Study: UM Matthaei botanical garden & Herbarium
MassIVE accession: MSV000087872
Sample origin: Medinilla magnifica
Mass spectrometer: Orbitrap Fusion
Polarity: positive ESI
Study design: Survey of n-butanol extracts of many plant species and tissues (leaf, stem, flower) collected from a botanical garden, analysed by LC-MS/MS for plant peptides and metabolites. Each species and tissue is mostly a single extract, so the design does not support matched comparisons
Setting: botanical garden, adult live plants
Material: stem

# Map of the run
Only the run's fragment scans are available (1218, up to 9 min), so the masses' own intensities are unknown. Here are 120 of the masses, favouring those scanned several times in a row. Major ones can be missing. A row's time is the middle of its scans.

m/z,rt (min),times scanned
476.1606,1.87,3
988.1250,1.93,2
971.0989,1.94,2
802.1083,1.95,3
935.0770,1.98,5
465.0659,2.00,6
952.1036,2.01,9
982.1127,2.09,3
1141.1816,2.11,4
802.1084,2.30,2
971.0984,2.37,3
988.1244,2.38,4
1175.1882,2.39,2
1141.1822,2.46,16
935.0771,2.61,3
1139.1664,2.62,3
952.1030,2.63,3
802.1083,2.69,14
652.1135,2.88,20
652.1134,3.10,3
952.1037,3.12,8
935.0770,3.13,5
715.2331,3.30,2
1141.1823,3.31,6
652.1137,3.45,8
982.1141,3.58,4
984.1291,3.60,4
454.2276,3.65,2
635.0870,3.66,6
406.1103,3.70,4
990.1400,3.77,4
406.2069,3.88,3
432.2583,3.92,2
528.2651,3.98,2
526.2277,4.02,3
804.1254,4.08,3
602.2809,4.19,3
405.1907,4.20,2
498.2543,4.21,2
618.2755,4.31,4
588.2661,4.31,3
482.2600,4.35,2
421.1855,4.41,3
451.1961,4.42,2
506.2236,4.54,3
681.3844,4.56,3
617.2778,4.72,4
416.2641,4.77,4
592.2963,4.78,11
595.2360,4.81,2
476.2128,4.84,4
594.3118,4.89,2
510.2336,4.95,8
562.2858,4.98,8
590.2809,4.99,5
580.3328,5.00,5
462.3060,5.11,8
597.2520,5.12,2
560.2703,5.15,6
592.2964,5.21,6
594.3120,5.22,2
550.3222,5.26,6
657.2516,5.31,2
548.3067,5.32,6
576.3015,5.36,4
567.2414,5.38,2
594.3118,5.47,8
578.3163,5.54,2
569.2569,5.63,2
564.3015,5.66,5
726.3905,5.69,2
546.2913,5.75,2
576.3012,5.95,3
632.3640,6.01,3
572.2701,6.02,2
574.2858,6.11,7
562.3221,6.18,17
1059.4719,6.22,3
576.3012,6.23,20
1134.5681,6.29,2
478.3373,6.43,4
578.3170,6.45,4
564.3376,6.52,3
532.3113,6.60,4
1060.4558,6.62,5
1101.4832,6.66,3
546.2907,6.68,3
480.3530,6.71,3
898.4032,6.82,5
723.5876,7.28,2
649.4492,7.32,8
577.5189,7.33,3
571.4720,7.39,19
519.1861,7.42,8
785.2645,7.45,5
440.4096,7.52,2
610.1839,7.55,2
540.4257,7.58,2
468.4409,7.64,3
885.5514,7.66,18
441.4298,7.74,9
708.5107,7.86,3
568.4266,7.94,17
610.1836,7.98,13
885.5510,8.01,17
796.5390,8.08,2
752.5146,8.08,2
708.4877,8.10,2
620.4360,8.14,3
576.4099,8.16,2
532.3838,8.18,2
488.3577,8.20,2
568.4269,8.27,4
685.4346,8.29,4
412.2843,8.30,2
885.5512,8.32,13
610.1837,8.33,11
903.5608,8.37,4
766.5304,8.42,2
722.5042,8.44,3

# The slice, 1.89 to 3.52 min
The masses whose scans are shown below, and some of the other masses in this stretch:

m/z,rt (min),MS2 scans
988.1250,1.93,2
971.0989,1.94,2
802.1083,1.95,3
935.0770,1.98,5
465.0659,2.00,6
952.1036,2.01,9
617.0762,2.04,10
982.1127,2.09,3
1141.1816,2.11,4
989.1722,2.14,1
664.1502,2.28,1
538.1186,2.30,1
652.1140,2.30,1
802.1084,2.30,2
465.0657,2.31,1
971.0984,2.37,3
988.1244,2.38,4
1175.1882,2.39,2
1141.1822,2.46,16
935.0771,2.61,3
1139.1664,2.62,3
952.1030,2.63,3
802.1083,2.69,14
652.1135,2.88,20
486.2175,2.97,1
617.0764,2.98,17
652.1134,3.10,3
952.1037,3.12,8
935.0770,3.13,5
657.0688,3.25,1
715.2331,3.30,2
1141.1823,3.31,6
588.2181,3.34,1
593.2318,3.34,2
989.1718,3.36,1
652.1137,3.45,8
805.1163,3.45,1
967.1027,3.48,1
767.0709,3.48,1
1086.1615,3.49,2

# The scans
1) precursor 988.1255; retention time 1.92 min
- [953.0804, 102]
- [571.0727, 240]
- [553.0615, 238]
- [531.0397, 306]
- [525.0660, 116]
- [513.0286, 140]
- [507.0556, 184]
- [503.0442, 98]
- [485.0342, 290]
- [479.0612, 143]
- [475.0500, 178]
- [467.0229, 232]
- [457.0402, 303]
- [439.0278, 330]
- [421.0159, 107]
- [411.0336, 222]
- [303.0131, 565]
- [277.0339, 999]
The ion is C41H34NO28+. Confidence 0.95.
Peaks: 571.0727: C26H19O15+; 553.0615: C26H17O14+; 513.0286: C23H13O14+; 507.0556: C25H15O12+; 503.0442: C22H15O14+; 485.0342: C22H13O13+; 479.0612: C24H15O11+; 475.0500: C21H15O13+; 457.0402: C21H13O12+; 411.0336: C20H11O10+; 277.0339: C13H9O7+

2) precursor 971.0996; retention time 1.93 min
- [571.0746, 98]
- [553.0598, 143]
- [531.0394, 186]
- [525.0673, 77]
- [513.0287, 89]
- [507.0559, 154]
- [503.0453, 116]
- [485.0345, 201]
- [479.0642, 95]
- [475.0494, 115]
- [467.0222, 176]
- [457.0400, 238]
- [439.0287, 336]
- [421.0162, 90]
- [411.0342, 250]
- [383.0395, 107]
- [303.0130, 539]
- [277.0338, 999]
Ion C41H31O28+, likely [M+H]+ of C41H30O28; structure open. Confidence 0.93. Likely class: Tannins.
Peaks: 571.0746: C26H19O15+; 553.0598: C26H17O14+; 513.0287: C23H13O14+; 507.0559: C25H15O12+; 503.0453: C22H15O14+; 485.0345: C22H13O13+; 475.0494: C21H15O13+; 457.0400: C21H13O12+; 439.0287: C21H11O11+; 411.0342: C20H11O10+; 383.0395: C19H11O9+; 277.0338: C13H9O7+

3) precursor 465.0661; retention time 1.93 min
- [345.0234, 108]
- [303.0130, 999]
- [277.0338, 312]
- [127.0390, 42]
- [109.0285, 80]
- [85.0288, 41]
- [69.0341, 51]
The ion is C20H17O13+. Confidence 0.96. Likely class: Tannins.
Chance of each structure: O=C1OCC2OC(O)C(O)C(OC(=O)c3cc(O)c(O)c4oc5c(O)c(O)cc1c5c34)C2O as [M+H]+ (in silico), p=0.07; O=C1OCC2OC(O)C(OC(=O)c3cc(O)c(O)c(O)c3-c3c1cc(O)c(O)c3O)C(O)C2O as [M+H-H2O]+, p=0.04; O=C1OCC2OC(O)C(O)C(O)C2OC(=O)c2cc(O)c(O)c3oc4c(O)c(O)cc1c4c23 as [M+H]+ (in silico), p=0.04; O=C1OC2C(O)OC(CO)C(O)C2OC(=O)c2cc(O)c(O)c(O)c2-c2c1cc(O)c(O)c2O as [M+H-H2O]+, p=0.03; O=C1OC2OC(CO)C(O)C(O)C2OC(=O)c2cc(O)c(O)c3oc4c(O)c(O)cc1c4c23 as [M+H]+ (in silico), p=0.03; not listed, p=0.79
Peaks: 345.0234: C16H9O9+; 277.0338: C13H9O7+; 127.0390: C6H7O3+; 109.0285: C6H5O2+; 85.0288: C4H5O2+; 69.0341: C4H5O+

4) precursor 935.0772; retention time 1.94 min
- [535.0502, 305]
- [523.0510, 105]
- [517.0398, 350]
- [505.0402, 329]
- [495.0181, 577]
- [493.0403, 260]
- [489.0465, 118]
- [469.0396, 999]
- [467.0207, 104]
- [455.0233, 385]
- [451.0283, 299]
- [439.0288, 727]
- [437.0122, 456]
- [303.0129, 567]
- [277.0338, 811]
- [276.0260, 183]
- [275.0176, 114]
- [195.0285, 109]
Ion C41H27O26+, likely [M+H]+ of C41H26O26; structure open. Confidence 0.98. Likely class: Tannins.
Chance of each structure for C41H26O26 [M+H]+: Castalagin, O=C1OCC2OC(=O)c3cc(O)c(O)c(O)c3-c3c(O)c(O)c(O)c4c3C(=O)OC(C2OC(=O)c2cc(O)c(O)c(O)c2-c2c1cc(O)c(O)c2O)C1OC(=O)c2c-4c(O)c(O)c(O)c2C1O, p=0.48; O=C1OCC2OC(=O)c3cc(O)c(O)c(O)c3-c3c(O)c(O)c(O)c4c3C(=O)OC(C2OC(=O)c2cc(O)c(O)c(O)c2-c2cc1c(O)c(O)c2O)C1OC(=O)c2c-4c(O)c(O)c(O)c2C1O, p=0.06; O=C1OC2C(COC(=O)c3cc(O)c(O)c(O)c3-c3cc1c(O)c(O)c3O)OC(=O)c1cc(O)c(O)c(O)c1-c1c(O)c(O)c(O)c3c1C(=O)OC2C1OC(=O)c2c-3c(O)c(O)c(O)c2C1O, p=0.04; not listed, p=0.42
Peaks: 535.0502: C26H15O13+; 523.0510: C25H15O13+; 505.0402: C25H13O12+; 493.0403: C24H13O12+; 489.0465: C25H13O11+; 469.0396: C22H13O12+; 455.0233: C21H11O12+; 439.0288: C21H11O11+; 277.0338: C13H9O7+; 276.0260: C13H8O7+•; 275.0176: C13H7O7+; 195.0285: C9H7O5+

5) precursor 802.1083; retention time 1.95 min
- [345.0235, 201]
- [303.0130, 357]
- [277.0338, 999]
Ion C34H28NO22+, likely [M+NH4]+ of C34H24O22; structure open. Confidence 0.99. Likely class: Tannins.
Chance of each structure for C34H24O22 [M+NH4]+: Pedunculagin, O=C1OCC2OC(O)C3OC(=O)c4cc(O)c(O)c(O)c4-c4c(cc(O)c(O)c4O)C(=O)OC3C2OC(=O)c2cc(O)c(O)c(O)c2-c2c1cc(O)c(O)c2O, p=0.53; Casuariin, O=C1OCC(O)C(C2OC(=O)c3cc(O)c(O)c(O)c3-c3c(O)c(O)c(O)c4c3C(=O)OC2C4O)OC(=O)c2cc(O)c(O)c(O)c2-c2c1cc(O)c(O)c2O, p=0.08; not listed, p=0.39
Peaks: 345.0235: C16H9O9+; 277.0338: C13H9O7+

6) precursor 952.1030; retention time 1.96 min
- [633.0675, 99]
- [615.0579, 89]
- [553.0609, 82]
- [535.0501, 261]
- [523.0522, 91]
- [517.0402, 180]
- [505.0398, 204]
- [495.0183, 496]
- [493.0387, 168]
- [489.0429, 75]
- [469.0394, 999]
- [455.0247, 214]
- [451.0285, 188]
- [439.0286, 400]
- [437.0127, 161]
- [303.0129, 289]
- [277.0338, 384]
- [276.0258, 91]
Elutes with scan 4, and the two masses fit one molecule, C41H26O26, as [M+H]+ there and [M+NH4]+ here. [M+NH4]+ of C41H26O26; a weak lead is Castalagin, O=C1OCC2OC(=O)c3cc(O)c(O)c(O)c3-c3c(O)c(O)c(O)c4c3C(=O)OC(C2OC(=O)c2cc(O)c(O)c(O)c2-c2c1cc(O)c(O)c2O)C1OC(=O)c2c-4c(O)c(O)c(O)c2C1O or something close to it. Confidence 0.52. Likely class: Tannins.
Chance of each structure for C41H26O26 [M+NH4]+: Castalagin, O=C1OCC2OC(=O)c3cc(O)c(O)c(O)c3-c3c(O)c(O)c(O)c4c3C(=O)OC(C2OC(=O)c2cc(O)c(O)c(O)c2-c2c1cc(O)c(O)c2O)C1OC(=O)c2c-4c(O)c(O)c(O)c2C1O, p=0.38; O=C1OCC2OC(=O)c3cc(O)c(O)c(O)c3-c3c(O)c(O)c(O)c4c3C(=O)OC(C2OC(=O)c2cc(O)c(O)c(O)c2-c2cc1c(O)c(O)c2O)C1OC(=O)c2c-4c(O)c(O)c(O)c2C1O, p=0.04; O=C1OC2C(COC(=O)c3cc(O)c(O)c(O)c3-c3cc1c(O)c(O)c3O)OC(=O)c1cc(O)c(O)c(O)c1-c1c(O)c(O)c(O)c3c1C(=O)OC2C1OC(=O)c2c-3c(O)c(O)c(O)c2C1O, p=0.04; not listed, p=0.54
Peaks: 553.0609: C26H17O14+; 535.0501: C26H15O13+; 505.0398: C25H13O12+; 493.0387: C24H13O12+; 469.0394: C22H13O12+; 455.0247: C21H11O12+; 439.0286: C21H11O11+; 277.0338: C13H9O7+

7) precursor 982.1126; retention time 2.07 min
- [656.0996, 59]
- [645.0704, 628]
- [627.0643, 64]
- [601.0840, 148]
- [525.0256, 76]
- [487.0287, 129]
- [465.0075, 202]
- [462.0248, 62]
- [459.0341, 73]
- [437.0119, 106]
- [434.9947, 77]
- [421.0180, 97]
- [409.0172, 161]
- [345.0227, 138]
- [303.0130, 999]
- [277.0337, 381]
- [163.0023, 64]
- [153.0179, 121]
Ion C42H32NO27+, likely [M+NH4]+ of C42H28O27; structure open. Confidence 0.81. Likely class: Tannins.
Peaks: 627.0643: C28H19O17+; 601.0840: C27H21O16+; 345.0227: C16H9O9+; 277.0337: C13H9O7+; 153.0179: C7H5O4+

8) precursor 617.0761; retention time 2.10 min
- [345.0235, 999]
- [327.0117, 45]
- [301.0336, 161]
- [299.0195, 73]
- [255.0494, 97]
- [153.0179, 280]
Ion C27H21O17+, likely [M+H]+ of C27H20O17; structure open. Confidence 0.74. Likely class: Tannins.
Peaks: 345.0235: C16H9O9+; 301.0336: C15H9O7+; 255.0494: C11H11O7+; 153.0179: C7H5O4+

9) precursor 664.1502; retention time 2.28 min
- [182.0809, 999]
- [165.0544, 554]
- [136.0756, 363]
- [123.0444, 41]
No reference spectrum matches. Formula candidates: C29H30NO17+ 0.90. If C29H30NO17+: fragments: 182.0809 C9H12NO3+, 165.0544 C9H9O3+, 123.0444 C7H7O2+.

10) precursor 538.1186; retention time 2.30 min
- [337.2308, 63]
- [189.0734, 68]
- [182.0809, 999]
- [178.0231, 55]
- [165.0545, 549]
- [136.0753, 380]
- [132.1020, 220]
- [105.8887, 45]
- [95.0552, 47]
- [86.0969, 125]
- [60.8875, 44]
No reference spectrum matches. No formula scored well. By mass alone: 132.1020 C6H14NO2+, 86.0969 C5H12N+.

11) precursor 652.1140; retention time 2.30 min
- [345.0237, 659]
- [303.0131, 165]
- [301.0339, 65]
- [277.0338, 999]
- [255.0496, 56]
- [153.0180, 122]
Tentative: Corilagin (C27H22O18, [M+NH4]+), O=C(OC1OC2COC(=O)c3cc(O)c(O)c(O)c3-c3c(cc(O)c(O)c3O)C(=O)OC(C2O)C1O)c1cc(O)c(O)c(O)c1, or a close isomer. Compound class: Phenylpropanoids and polyketides > Tannins.
Peaks: 277.0338: C13H9O7+

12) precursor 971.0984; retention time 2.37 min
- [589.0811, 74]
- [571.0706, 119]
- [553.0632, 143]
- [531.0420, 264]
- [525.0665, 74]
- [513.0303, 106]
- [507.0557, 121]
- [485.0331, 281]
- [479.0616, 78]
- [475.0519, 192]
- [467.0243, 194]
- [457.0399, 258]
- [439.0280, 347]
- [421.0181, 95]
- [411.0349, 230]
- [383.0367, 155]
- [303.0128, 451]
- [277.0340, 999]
Ion C41H31O28+, likely [M+H]+ of C41H30O28; structure open. Confidence 0.94. Likely class: Tannins.
Peaks: 589.0811: C26H21O16+; 571.0706: C26H19O15+; 553.0632: C26H17O14+; 513.0303: C23H13O14+; 507.0557: C25H15O12+; 485.0331: C22H13O13+; 479.0616: C24H15O11+; 475.0519: C21H15O13+; 457.0399: C21H13O12+; 439.0280: C21H11O11+; 411.0349: C20H11O10+; 277.0340: C13H9O7+

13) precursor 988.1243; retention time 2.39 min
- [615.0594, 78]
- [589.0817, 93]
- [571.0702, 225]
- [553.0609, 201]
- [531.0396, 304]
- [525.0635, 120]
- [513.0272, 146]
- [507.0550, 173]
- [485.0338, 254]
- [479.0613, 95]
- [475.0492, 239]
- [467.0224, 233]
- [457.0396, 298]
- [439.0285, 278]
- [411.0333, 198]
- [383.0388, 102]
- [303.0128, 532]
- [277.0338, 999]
Elutes with scan 12, and the two masses fit one molecule, C41H30O28, as [M+H]+ there and [M+NH4]+ here. So this ion is probably C41H34NO28+.
Peaks: 615.0594: C27H19O17+; 589.0817: C26H21O16+; 571.0702: C26H19O15+; 553.0609: C26H17O14+; 507.0550: C25H15O12+; 485.0338: C22H13O13+; 479.0613: C24H15O11+; 475.0492: C21H15O13+; 457.0396: C21H13O12+; 439.0285: C21H11O11+; 411.0333: C20H11O10+; 383.0388: C19H11O9+; 277.0338: C13H9O7+

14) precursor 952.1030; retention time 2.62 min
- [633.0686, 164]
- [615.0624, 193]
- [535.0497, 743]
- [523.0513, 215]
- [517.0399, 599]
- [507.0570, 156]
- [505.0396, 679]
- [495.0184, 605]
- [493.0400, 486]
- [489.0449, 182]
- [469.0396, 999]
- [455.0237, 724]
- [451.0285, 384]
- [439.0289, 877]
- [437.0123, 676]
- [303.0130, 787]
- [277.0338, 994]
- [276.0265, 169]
[M+NH4]+ of C41H26O26; a weak lead is Castalagin, O=C1OCC2OC(=O)c3cc(O)c(O)c(O)c3-c3c(O)c(O)c(O)c4c3C(=O)OC(C2OC(=O)c2cc(O)c(O)c(O)c2-c2c1cc(O)c(O)c2O)C1OC(=O)c2c-4c(O)c(O)c(O)c2C1O or something close to it. Confidence 0.52. Likely class: Tannins.
Chance of each structure for C41H26O26 [M+NH4]+: Castalagin, O=C1OCC2OC(=O)c3cc(O)c(O)c(O)c3-c3c(O)c(O)c(O)c4c3C(=O)OC(C2OC(=O)c2cc(O)c(O)c(O)c2-c2c1cc(O)c(O)c2O)C1OC(=O)c2c-4c(O)c(O)c(O)c2C1O, p=0.38; O=C1OCC2OC(=O)c3cc(O)c(O)c(O)c3-c3c(O)c(O)c(O)c4c3C(=O)OC(C2OC(=O)c2cc(O)c(O)c(O)c2-c2cc1c(O)c(O)c2O)C1OC(=O)c2c-4c(O)c(O)c(O)c2C1O, p=0.04; O=C1OC2C(COC(=O)c3cc(O)c(O)c(O)c3-c3cc1c(O)c(O)c3O)OC(=O)c1cc(O)c(O)c(O)c1-c1c(O)c(O)c(O)c3c1C(=O)OC2C1OC(=O)c2c-3c(O)c(O)c(O)c2C1O, p=0.04; not listed, p=0.54
Peaks: 615.0624: C27H19O17+; 535.0497: C26H15O13+; 507.0570: C25H15O12+; 505.0396: C25H13O12+; 493.0400: C24H13O12+; 489.0449: C25H13O11+; 469.0396: C22H13O12+; 455.0237: C21H11O12+; 439.0289: C21H11O11+; 277.0338: C13H9O7+; 276.0265: C13H8O7+•

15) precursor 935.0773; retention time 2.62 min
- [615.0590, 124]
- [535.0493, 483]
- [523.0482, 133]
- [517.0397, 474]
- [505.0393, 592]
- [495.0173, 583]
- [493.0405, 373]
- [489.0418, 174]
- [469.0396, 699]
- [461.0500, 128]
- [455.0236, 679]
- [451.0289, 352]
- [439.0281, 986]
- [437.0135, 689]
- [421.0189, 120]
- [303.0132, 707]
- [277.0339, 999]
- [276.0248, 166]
Elutes with scan 14, and the two masses fit one molecule, C41H26O26, as [M+NH4]+ there and [M+H]+ here. So this ion is probably C41H27O26+.
Chance of each structure for C41H26O26 [M+H]+: Castalagin, O=C1OCC2OC(=O)c3cc(O)c(O)c(O)c3-c3c(O)c(O)c(O)c4c3C(=O)OC(C2OC(=O)c2cc(O)c(O)c(O)c2-c2c1cc(O)c(O)c2O)C1OC(=O)c2c-4c(O)c(O)c(O)c2C1O, p=0.48; O=C1OCC2OC(=O)c3cc(O)c(O)c(O)c3-c3c(O)c(O)c(O)c4c3C(=O)OC(C2OC(=O)c2cc(O)c(O)c(O)c2-c2cc1c(O)c(O)c2O)C1OC(=O)c2c-4c(O)c(O)c(O)c2C1O, p=0.06; O=C1OC2C(COC(=O)c3cc(O)c(O)c(O)c3-c3cc1c(O)c(O)c3O)OC(=O)c1cc(O)c(O)c(O)c1-c1c(O)c(O)c(O)c3c1C(=O)OC2C1OC(=O)c2c-3c(O)c(O)c(O)c2C1O, p=0.04; not listed, p=0.42
Peaks: 535.0493: C26H15O13+; 505.0393: C25H13O12+; 493.0405: C24H13O12+; 469.0396: C22H13O12+; 461.0500: C24H13O10+; 455.0236: C21H11O12+; 439.0281: C21H11O11+; 277.0339: C13H9O7+

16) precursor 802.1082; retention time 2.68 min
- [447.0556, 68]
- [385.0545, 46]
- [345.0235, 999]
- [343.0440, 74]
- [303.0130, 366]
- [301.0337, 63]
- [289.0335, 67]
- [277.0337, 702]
Ion C34H28NO22+, likely [M+NH4]+ of C34H24O22; structure open. Confidence 0.98. Likely class: Tannins.
Chance of each structure for C34H24O22 [M+NH4]+: Pedunculagin, O=C1OCC2OC(O)C3OC(=O)c4cc(O)c(O)c(O)c4-c4c(cc(O)c(O)c4O)C(=O)OC3C2OC(=O)c2cc(O)c(O)c(O)c2-c2c1cc(O)c(O)c2O, p=0.53; Casuariin, O=C1OCC(O)C(C2OC(=O)c3cc(O)c(O)c(O)c3-c3c(O)c(O)c(O)c4c3C(=O)OC2C4O)OC(=O)c2cc(O)c(O)c(O)c2-c2c1cc(O)c(O)c2O, p=0.08; not listed, p=0.39
Peaks: 447.0556: C20H15O12+; 385.0545: C19H13O9+; 345.0235: C16H9O9+; 343.0440: C17H11O8+; 301.0337: C15H9O7+; 289.0335: C14H9O7+; 277.0337: C13H9O7+

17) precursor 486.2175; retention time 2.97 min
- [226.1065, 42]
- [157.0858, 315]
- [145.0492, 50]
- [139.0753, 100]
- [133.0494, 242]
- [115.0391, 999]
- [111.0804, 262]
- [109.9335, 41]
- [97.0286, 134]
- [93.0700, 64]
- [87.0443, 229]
Ion C19H36NO13+, likely [M+NH4]+ of C19H32O13; structure open. Confidence 0.72.
Chance of each structure for C19H32O13 [M+NH4]+: CC=C(C)C(=O)OCC(CO)OC1OC(COC2OCC(O)(CO)C2O)C(O)C(O)C1O, p=0.09; CC=C(COC1OC(COC2OCC(O)(CO)C2O)C(O)C(O)C1O)C(CO)CC(=O)O (in silico), p=0.04; not listed, p=0.87
Peaks: 226.1065: C11H16NO4+; 157.0858: C8H13O3+; 145.0492: C6H9O4+; 139.0753: C8H11O2+; 133.0494: C5H9O4+; 115.0391: C5H7O3+; 111.0804: C7H11O+; 97.0286: C5H5O2+; 93.0700: C7H9+; 87.0443: C4H7O2+

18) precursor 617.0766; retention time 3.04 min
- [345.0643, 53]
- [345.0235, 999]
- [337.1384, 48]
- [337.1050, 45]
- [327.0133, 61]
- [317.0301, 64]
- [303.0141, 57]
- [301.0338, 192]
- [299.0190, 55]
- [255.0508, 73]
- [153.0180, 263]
Ion C27H21O17+, likely [M+H]+ of C27H20O17; structure open. Confidence 0.73. Likely class: Tannins.
Peaks: 345.0235: C16H9O9+; 317.0301: C15H9O8+; 301.0338: C15H9O7+; 255.0508: C11H11O7+; 153.0180: C7H5O4+

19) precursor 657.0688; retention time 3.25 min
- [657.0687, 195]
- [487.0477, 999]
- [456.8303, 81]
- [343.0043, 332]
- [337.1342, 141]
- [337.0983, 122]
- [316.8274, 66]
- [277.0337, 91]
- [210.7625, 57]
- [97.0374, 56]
[M+Na]+ of C27H22O18; a weak lead is Corilagin, O=C(OC1OC2COC(=O)c3cc(O)c(O)c(O)c3-c3c(cc(O)c(O)c3O)C(=O)OC(C2O)C1O)c1cc(O)c(O)c(O)c1 or something close to it. Confidence 0.61. Likely class: Tannins.
Peaks: 657.0687: C27H22NaO18+ precursor; 487.0477: C20H16NaO13+; 277.0337: C13H9O7+

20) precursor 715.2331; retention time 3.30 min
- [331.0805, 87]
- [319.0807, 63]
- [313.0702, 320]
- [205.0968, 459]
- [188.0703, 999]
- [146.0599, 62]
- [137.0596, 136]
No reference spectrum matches. Formula candidates: C32H40N2NaO15+ 0.16.

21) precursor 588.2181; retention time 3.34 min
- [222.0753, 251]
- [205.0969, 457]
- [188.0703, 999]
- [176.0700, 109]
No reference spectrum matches. Formula candidates: C24H40NNaO12P+ 0.77. If right, neutral C24H40NO12P, [M+Na]+. If C24H40NNaO12P+: assigned ions: 222.0753 C11H12NO4+, 205.0969 C7H19NaO3P+, 188.0703 C11H10NO2+, 176.0700 C10H10NO2+.

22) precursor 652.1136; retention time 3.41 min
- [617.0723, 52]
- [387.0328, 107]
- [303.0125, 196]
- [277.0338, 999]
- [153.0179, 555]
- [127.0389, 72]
Ion C27H26NO18+, likely [M+NH4]+ of C27H22O18; structure open. Confidence 0.97. Likely class: Tannins.
Chance of each structure for C27H22O18 [M+NH4]+: Strictinin, O=C(OC1OC2COC(=O)c3cc(O)c(O)c(O)c3-c3c(cc(O)c(O)c3O)C(=O)OC2C(O)C1O)c1cc(O)c(O)c(O)c1, p=0.10; sanguiin h4, O=C(OC1OC(CO)C(O)C2OC(=O)c3cc(O)c(O)c(O)c3-c3c(cc(O)c(O)c3O)C(=O)OC12)c1cc(O)c(O)c(O)c1, p=0.05; O=C(OC1C(O)OC2COC(=O)c3cc(O)c(O)c(O)c3-c3c(cc(O)c(O)c3O)C(=O)OC2C1O)c1cc(O)c(O)c(O)c1, p=0.04; Hippomannin A, O=CC(OC(=O)c1cc(O)c(O)c(O)c1)C(O)C1OC(=O)c2cc(O)c(O)c(O)c2-c2c(cc(O)c(O)c2O)C(=O)OCC1O, p=0.04; not listed, p=0.77
Peaks: 277.0338: C13H9O7+; 153.0179: C7H5O4+; 127.0389: C6H7O3+

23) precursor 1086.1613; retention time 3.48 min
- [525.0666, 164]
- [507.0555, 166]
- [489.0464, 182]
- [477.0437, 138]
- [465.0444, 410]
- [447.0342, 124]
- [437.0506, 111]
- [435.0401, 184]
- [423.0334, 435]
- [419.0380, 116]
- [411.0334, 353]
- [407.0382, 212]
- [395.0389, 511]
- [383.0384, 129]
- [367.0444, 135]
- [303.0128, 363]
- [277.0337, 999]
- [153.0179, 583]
Ion C46H40NO30+, likely [M+NH4]+ of C46H36O30; structure open. Confidence 0.91.
Peaks: 507.0555: C25H15O12+; 489.0464: C25H13O11+; 477.0437: C24H13O11+; 465.0444: C23H13O11+; 437.0506: C22H13O10+; 435.0401: C15H15O15+; 423.0334: C21H11O10+; 411.0334: C20H11O10+; 407.0382: C21H11O9+; 395.0389: C20H11O9+; 383.0384: C19H11O9+; 367.0444: C19H11O8+; 277.0337: C13H9O7+; 153.0179: C7H5O4+

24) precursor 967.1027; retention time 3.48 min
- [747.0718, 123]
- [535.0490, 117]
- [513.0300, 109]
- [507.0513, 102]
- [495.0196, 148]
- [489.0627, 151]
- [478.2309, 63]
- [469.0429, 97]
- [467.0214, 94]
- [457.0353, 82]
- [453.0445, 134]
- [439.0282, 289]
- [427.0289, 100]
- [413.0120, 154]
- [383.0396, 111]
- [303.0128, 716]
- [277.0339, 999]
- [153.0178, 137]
Tentative composition C42H31O27+. Confidence 0.53.
Chance of each structure for C42H30O27 [M+H]+: COC(=O)C1(O)C(=O)C2=C3C(=O)OC(C2O)C(C2OC(=O)c4cc(O)c(O)c(O)c4-c4c(cc(O)c(O)c4O)C(=O)OCC2OC(=O)c2cc(O)c(O)c(O)c2)OC(=O)c2cc(O)c(O)c(O)c2C31, p=0.17; not listed, p=0.83
Peaks: 535.0490: C26H15O13+; 513.0300: C23H13O14+; 469.0429: C22H13O12+; 453.0445: C22H13O11+; 439.0282: C21H11O11+; 427.0289: C20H11O11+; 383.0396: C19H11O9+; 277.0339: C13H9O7+; 153.0178: C7H5O4+

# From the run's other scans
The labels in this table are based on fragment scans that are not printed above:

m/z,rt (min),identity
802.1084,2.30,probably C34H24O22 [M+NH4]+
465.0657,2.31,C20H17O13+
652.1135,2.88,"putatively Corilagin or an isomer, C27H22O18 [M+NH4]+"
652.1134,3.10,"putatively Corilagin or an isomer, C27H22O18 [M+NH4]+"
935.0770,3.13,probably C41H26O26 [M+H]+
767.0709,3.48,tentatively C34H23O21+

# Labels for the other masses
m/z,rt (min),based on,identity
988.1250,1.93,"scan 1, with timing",probably [M+NH4]+ of the molecule that gives 971.0989 (C41H30O28)
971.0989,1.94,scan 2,probably C41H30O28 [M+H]+
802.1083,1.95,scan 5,probably C34H24O22 [M+NH4]+
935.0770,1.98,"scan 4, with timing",probably [M+H]+ of the molecule that gives 952.1036 (tentatively Castalagin or an isomer)
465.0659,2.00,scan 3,C20H17O13+
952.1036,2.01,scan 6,"tentatively Castalagin or an isomer, C41H26O26 [M+NH4]+"
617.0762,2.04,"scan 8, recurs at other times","probably C27H20O17 [M+H]+ (perhaps background, or a peak's tail)"
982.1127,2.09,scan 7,probably C42H28O27 [M+NH4]+
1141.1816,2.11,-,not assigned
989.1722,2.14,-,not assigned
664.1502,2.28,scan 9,not assigned
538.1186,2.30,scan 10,not assigned
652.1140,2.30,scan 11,"tentatively Corilagin or an isomer, C27H22O18 [M+NH4]+"
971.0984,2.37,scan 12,probably C41H30O28 [M+H]+
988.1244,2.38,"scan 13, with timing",probably [M+NH4]+ of the molecule that gives 971.0984 (C41H30O28)
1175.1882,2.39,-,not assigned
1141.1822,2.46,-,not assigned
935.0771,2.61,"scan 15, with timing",probably [M+H]+ of the molecule that gives 952.1030 (tentatively Castalagin or an isomer)
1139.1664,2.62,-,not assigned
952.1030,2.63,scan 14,"tentatively Castalagin or an isomer, C41H26O26 [M+NH4]+"
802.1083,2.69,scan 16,probably C34H24O22 [M+NH4]+
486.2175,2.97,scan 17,probably C19H32O13 [M+NH4]+
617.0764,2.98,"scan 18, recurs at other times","probably C27H20O17 [M+H]+ (perhaps background, or a peak's tail)"
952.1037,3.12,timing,probably [M+NH4]+ of the molecule that gives 935.0770 (C41H26O26)
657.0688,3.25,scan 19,"tentatively Corilagin or an isomer, C27H22O18 [M+Na]+"
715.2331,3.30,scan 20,not assigned
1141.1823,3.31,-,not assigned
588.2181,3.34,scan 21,not assigned
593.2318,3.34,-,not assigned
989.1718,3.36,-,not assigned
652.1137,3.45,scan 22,probably C27H22O18 [M+NH4]+
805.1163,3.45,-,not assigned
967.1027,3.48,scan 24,tentatively C42H31O27+
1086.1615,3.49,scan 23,probably C46H36O30 [M+NH4]+

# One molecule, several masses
- At 1.94 min, 2 masses probably come from one molecule, C41H30O28: 971.0989 [M+H]+ and 988.1250 [M+NH4]+.
- At 2.01 min, 2 masses probably come from one molecule, tentatively Castalagin or an isomer (C41H26O26): 952.1036 [M+NH4]+ and 935.0770 [M+H]+.
- At 2.37 min, 2 masses probably come from one molecule, C41H30O28: 971.0984 [M+H]+ and 988.1244 [M+NH4]+.
- At 2.63 min, 2 masses probably come from one molecule, tentatively Castalagin or an isomer (C41H26O26): 952.1030 [M+NH4]+ and 935.0771 [M+H]+.
- At 3.13 min, 2 masses probably come from one molecule, C41H26O26: 935.0770 [M+H]+ and 952.1037 [M+NH4]+.